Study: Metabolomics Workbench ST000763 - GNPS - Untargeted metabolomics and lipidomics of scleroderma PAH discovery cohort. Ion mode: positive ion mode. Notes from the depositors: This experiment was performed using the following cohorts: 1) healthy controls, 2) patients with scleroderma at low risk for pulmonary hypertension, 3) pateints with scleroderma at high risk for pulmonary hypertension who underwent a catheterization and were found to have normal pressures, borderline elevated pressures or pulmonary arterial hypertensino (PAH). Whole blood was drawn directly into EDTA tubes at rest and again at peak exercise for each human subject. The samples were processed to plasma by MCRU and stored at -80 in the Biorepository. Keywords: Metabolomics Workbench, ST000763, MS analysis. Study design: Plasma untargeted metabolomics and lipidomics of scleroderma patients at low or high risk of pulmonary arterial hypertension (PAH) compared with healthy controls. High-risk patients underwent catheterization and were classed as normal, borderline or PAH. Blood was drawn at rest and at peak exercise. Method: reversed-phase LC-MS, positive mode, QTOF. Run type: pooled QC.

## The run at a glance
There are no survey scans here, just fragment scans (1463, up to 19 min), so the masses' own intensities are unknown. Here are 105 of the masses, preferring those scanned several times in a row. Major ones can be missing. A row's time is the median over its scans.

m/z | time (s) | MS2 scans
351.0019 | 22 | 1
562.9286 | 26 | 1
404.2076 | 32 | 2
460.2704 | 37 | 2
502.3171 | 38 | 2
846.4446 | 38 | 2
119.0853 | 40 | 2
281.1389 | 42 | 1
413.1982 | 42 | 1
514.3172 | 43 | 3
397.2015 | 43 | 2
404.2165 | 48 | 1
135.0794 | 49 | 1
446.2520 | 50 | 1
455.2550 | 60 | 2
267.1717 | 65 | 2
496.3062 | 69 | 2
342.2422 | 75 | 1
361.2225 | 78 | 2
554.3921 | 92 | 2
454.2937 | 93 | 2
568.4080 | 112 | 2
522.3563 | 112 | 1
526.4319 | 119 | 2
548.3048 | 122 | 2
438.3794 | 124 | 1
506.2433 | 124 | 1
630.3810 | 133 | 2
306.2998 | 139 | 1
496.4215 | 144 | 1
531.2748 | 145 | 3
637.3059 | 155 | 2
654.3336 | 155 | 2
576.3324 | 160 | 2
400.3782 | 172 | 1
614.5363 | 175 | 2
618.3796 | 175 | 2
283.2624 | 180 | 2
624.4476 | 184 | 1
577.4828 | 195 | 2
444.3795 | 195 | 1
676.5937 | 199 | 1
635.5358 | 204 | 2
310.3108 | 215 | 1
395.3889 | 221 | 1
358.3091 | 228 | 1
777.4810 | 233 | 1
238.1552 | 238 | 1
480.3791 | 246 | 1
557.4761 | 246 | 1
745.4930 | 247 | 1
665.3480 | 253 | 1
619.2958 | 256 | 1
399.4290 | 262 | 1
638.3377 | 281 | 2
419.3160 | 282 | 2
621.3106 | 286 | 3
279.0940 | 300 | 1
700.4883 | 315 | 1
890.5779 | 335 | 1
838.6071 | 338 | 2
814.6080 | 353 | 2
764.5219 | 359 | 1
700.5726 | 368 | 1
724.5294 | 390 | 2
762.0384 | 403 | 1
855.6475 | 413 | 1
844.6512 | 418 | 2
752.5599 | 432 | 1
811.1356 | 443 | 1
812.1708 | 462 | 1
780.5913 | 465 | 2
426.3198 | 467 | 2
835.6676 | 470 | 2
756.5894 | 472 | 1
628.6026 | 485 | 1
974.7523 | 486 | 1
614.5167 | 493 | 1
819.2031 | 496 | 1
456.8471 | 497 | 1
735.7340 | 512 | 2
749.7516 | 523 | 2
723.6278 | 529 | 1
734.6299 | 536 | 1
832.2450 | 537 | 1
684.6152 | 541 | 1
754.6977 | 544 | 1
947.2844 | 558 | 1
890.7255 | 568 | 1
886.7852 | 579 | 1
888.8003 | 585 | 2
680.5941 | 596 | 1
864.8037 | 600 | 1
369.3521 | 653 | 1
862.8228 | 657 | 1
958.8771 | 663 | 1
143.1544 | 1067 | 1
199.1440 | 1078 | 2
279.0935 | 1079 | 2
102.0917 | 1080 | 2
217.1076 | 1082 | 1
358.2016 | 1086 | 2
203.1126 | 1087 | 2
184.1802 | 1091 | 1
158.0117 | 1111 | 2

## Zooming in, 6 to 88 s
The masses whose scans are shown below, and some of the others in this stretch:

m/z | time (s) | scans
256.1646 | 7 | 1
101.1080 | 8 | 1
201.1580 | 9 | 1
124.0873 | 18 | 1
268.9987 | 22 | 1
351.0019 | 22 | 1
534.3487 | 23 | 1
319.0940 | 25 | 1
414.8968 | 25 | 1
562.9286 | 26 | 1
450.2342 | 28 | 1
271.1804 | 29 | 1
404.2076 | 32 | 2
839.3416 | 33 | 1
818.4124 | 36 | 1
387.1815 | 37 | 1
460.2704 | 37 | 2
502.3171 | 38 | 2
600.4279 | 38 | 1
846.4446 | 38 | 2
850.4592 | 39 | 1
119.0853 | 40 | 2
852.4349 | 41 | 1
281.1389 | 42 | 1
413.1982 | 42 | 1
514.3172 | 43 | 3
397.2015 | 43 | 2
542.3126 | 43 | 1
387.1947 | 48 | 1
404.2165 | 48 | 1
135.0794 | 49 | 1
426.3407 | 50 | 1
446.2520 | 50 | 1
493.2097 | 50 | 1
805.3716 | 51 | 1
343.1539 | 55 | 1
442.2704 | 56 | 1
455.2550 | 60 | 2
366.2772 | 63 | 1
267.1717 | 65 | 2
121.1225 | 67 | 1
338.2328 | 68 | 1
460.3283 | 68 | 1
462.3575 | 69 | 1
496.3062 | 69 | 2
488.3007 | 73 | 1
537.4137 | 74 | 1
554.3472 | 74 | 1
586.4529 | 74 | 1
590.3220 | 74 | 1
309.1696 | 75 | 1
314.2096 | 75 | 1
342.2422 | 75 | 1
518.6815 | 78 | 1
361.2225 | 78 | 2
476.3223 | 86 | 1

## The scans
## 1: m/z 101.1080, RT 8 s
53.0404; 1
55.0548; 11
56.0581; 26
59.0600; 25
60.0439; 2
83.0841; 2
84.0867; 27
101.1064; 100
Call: Composition C5H13N2+; not identified further. Possibly formed in the source.

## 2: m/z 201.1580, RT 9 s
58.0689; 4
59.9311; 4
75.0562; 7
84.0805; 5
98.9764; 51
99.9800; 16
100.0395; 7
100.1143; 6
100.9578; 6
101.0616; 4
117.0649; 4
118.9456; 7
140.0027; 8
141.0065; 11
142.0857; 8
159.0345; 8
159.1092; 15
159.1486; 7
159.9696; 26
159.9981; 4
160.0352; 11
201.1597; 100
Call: By mass alone: 84.0805 C5H10N+.

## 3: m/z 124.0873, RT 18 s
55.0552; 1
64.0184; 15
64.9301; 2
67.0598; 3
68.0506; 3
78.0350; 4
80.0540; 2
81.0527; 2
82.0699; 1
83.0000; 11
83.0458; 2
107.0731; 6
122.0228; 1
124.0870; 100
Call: Best ion formula, uncertain: C6H10N3+.

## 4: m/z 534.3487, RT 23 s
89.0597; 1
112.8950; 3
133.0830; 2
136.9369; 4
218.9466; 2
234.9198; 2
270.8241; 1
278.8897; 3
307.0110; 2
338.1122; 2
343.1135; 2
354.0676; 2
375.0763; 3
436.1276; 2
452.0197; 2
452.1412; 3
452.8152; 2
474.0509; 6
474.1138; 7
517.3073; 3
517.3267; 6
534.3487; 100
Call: By mass alone: 89.0597 C4H9O2+. Possible markers: 89.0597 (polyethylene glycol unit).

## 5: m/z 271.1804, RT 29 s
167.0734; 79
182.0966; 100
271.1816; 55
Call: Likely Doxylamine, CN(C)CCOC(C)(c1ccccc1)c1ccccn1 (C17H22N2O, [M+H]+). Estimated probability 0.85. Likely class: Benzene and substituted derivatives.
Possible structures for C17H22N2O [M+H]+ (probability): Doxylamine, CN(C)CCOC(C)(c1ccccc1)c1ccccn1 (85%) | other (15%)
Peaks: 271.1816 C17H23N2O+ precursor | 182.0966 C13H12N+ (piece *C(C)(c1ccccc1)c1ccccn1) | 167.0734 C12H9N+•

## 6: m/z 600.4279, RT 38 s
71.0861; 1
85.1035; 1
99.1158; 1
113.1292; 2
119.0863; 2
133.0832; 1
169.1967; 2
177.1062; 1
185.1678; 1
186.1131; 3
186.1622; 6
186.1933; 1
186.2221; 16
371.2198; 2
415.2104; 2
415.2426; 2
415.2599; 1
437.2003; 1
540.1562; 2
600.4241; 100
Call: By mass alone: 119.0863 C9H11+, 71.0861 C5H11+. Candidate ion formulas, none certain: C36H58NO6+ 0.43.

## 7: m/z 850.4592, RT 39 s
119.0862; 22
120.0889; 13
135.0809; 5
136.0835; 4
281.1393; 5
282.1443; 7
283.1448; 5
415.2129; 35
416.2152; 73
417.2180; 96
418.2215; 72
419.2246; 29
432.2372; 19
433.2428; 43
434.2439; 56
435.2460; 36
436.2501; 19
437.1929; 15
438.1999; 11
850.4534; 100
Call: By mass alone: 135.0809 C9H11O+, 119.0862 C9H11+.

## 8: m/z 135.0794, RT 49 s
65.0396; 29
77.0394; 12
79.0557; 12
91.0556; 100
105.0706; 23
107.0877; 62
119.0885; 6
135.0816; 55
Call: By mass alone: 105.0706 C8H9+, 77.0394 C6H5+.

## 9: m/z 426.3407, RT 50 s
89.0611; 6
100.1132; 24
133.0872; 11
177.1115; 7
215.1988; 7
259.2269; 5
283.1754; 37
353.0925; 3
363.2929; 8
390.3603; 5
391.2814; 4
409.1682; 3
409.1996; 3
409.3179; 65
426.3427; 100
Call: Composition C21H48NO7+; not identified further. Estimated probability 0.92. Likely class: Organooxygen compounds.
Peaks: 426.3427 C21H48NO7+ precursor | 409.3179 C21H45O7+ loss of NH3 | 283.1754 C12H27O7+ | 177.1115 C8H17O4+

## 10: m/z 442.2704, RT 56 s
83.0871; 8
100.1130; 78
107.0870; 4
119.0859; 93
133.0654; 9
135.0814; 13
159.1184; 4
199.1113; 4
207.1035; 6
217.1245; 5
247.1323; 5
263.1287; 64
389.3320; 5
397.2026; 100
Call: By mass alone: 135.0814 C9H11O+, 119.0859 C9H11+, 100.1130 C6H14N+. Candidate ion formulas, none certain: C25H36N3O4+ 0.40.

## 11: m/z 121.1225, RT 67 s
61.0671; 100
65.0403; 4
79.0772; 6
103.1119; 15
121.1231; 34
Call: Best ion formula, uncertain: C6H17O2+. Much of the strong signal is not assigned to this ion.

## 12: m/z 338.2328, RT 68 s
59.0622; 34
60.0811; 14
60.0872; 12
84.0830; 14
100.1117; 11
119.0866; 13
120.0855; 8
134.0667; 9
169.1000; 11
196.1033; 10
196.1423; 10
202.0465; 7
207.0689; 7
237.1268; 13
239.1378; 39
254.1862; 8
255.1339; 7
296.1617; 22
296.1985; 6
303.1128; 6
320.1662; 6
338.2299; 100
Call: By mass alone: 119.0866 C9H11+, 100.1117 C6H14N+, 60.0811 C3H10N+.

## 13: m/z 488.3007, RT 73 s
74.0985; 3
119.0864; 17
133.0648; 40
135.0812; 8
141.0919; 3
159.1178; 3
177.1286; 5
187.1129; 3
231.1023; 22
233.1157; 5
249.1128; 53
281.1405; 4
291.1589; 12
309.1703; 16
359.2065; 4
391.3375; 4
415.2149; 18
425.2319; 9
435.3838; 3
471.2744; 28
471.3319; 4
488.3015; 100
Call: Best ion formula, uncertain: C28H42NO6+. Estimated probability 0.89.
Peaks: 488.3015 C28H42NO6+ precursor | 471.2744 C28H39O6+ loss of NH3 | 425.2319 C26H33O5+ | 309.1703 C17H25O5+ | 291.1589 C17H23O4+ | 249.1128 C14H17O4+ | 231.1023 C14H15O3+ | 187.1129 C13H15O+ | 177.1286 C12H17O+ | 159.1178 C12H15+ | 141.0919 C8H13O2+ | 135.0812 C9H11O+ | 133.0648 C9H9O+ | 119.0864 C9H11+

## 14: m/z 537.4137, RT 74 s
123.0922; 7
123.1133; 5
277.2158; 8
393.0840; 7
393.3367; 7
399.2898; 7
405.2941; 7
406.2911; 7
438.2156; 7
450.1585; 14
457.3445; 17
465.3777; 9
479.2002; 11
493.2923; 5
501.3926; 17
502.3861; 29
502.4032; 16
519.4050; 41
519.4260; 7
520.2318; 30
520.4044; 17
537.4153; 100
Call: Best ion formula, uncertain: C30H58NaO6+.

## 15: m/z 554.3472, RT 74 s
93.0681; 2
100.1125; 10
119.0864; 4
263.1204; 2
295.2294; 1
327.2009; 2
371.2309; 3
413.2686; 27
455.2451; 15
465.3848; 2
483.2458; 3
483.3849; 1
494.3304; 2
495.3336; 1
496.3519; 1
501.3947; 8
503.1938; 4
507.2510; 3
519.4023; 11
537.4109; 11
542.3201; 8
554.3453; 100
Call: By mass alone: 119.0864 C9H11+, 100.1125 C6H14N+.

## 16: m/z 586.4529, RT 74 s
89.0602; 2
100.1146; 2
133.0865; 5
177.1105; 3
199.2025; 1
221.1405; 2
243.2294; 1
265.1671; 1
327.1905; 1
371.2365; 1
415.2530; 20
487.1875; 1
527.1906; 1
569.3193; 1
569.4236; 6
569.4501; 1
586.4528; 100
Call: C29H64NO10+; most likely C29H60O10 as [M+NH4]+. No structure assigned. A better scan would help confirm this. Estimated probability 0.85.
Possible structures for C29H60O10 [M+NH4]+ (probability): CCCCCCCCCCCOCCOCCOCCOCCOCCOCCOCCOCCOCCO (44%) | other (56%)
Peaks: 586.4528 C29H64NO10+ precursor | 415.2530 C18H39O10+ | 133.0865 C6H13O3+ | 89.0602 C4H9O2+

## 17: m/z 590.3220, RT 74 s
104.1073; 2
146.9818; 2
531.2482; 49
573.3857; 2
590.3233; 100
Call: Probably LPC 22:6, C30H50NO7P, as [M+Na]+. Estimated probability 0.73.
Peaks: 590.3233 C30H50NNaO7P+ precursor | 531.2482 C27H41NaO7P+ loss of C3H9N | 146.9818 C2H5NaO4P+ | 104.1073 C5H14NO+

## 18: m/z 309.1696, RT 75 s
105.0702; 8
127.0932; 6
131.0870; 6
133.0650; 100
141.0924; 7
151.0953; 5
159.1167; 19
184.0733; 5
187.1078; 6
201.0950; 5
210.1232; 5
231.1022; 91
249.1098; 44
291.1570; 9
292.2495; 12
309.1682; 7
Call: Best ion formula, uncertain: C17H25O5+. A better scan would help confirm this. Estimated probability 0.73.
Peaks: 309.1682 C17H25O5+ precursor | 231.1022 C14H15O3+ | 159.1167 C12H15+ | 133.0650 C9H9O+ | 105.0702 C8H9+

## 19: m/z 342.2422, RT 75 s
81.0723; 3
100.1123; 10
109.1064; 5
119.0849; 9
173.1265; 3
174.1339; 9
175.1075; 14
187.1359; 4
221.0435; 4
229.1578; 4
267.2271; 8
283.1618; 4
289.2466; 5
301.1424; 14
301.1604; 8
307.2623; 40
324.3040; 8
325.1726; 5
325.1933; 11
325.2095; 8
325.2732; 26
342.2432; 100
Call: By mass alone: 119.0849 C9H11+, 100.1123 C6H14N+.

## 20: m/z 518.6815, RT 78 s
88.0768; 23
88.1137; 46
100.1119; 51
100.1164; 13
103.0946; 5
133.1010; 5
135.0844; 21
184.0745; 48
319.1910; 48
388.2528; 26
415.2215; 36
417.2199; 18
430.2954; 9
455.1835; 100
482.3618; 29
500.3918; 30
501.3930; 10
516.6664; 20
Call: By mass alone: 133.1010 C10H13+, 100.1119 C6H14N+.

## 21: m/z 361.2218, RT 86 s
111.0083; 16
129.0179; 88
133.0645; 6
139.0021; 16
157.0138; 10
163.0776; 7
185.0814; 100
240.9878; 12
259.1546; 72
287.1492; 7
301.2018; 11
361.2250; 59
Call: Likely Tributyl citrate, CCCCOC(=O)CC(O)(CC(=O)OCCCC)C(=O)OCCCC (C18H32O7, [M+H]+). Estimated probability 0.88.
Possible structures for C18H32O7 [M+H]+ (probability): Tributyl citrate, CCCCOC(=O)CC(O)(CC(=O)OCCCC)C(=O)OCCCC (88%) | other (12%)
Peaks: 361.2250 C18H33O7+ precursor | 301.2018 C16H29O5+ loss of C2H4O2 | 287.1492 C14H23O6+ loss of C4H10O | 259.1546 C13H23O5+ | 185.0814 C9H13O4+ | 157.0138 C6H5O5+ | 133.0645 C9H9O+ | 129.0179 C5H5O4+ | 111.0083 C5H3O3+

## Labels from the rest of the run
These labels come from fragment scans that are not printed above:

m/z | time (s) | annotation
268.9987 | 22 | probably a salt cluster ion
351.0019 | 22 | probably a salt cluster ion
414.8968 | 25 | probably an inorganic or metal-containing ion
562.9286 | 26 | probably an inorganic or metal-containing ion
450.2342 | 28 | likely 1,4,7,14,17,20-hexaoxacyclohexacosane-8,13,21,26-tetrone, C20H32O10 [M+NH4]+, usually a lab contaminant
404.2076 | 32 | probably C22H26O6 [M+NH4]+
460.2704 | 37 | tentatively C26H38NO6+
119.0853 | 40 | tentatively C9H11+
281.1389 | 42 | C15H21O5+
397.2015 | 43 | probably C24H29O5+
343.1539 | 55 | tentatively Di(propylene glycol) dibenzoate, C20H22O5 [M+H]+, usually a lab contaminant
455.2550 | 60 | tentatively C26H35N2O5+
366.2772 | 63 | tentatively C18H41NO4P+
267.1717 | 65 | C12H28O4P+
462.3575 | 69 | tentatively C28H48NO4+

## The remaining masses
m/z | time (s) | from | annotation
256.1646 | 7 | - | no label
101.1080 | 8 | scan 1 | probably C5H13N2+
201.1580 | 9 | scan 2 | no label
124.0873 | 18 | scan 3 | tentatively C6H10N3+
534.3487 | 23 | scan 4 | no label
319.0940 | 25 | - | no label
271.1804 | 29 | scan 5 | likely Doxylamine, C17H22N2O [M+H]+
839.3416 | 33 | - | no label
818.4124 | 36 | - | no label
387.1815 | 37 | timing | probably [M+H]+ of the molecule that gives 404.2076 (C22H26O6)
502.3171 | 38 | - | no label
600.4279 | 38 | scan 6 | no label
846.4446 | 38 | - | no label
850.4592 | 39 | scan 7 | no label
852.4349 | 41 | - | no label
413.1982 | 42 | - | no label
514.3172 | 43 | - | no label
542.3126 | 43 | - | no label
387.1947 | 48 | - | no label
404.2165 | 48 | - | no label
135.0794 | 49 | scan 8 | no label
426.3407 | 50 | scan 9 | C21H48NO7+
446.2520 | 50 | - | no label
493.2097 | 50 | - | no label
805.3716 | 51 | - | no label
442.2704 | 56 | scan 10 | no label
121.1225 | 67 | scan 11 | tentatively C6H17O2+ (the spectrum may be mixed)
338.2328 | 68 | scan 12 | no label
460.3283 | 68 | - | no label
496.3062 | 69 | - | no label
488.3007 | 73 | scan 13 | tentatively C28H42NO6+
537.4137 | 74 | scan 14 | tentatively C30H58NaO6+
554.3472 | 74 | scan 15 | no label
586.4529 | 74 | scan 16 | probably C29H60O10 [M+NH4]+
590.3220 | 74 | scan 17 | likely LPC 22:6, C30H50NO7P [M+Na]+
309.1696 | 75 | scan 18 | tentatively C17H25O5+
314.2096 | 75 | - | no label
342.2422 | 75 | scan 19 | no label
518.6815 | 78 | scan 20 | no label
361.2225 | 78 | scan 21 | likely Tributyl citrate, C18H32O7 [M+H]+, usually a lab contaminant
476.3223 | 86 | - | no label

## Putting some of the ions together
- At 32 s, 2 masses probably come from one molecule, C22H26O6: 404.2076 [M+NH4]+ and 387.1815 [M+H]+.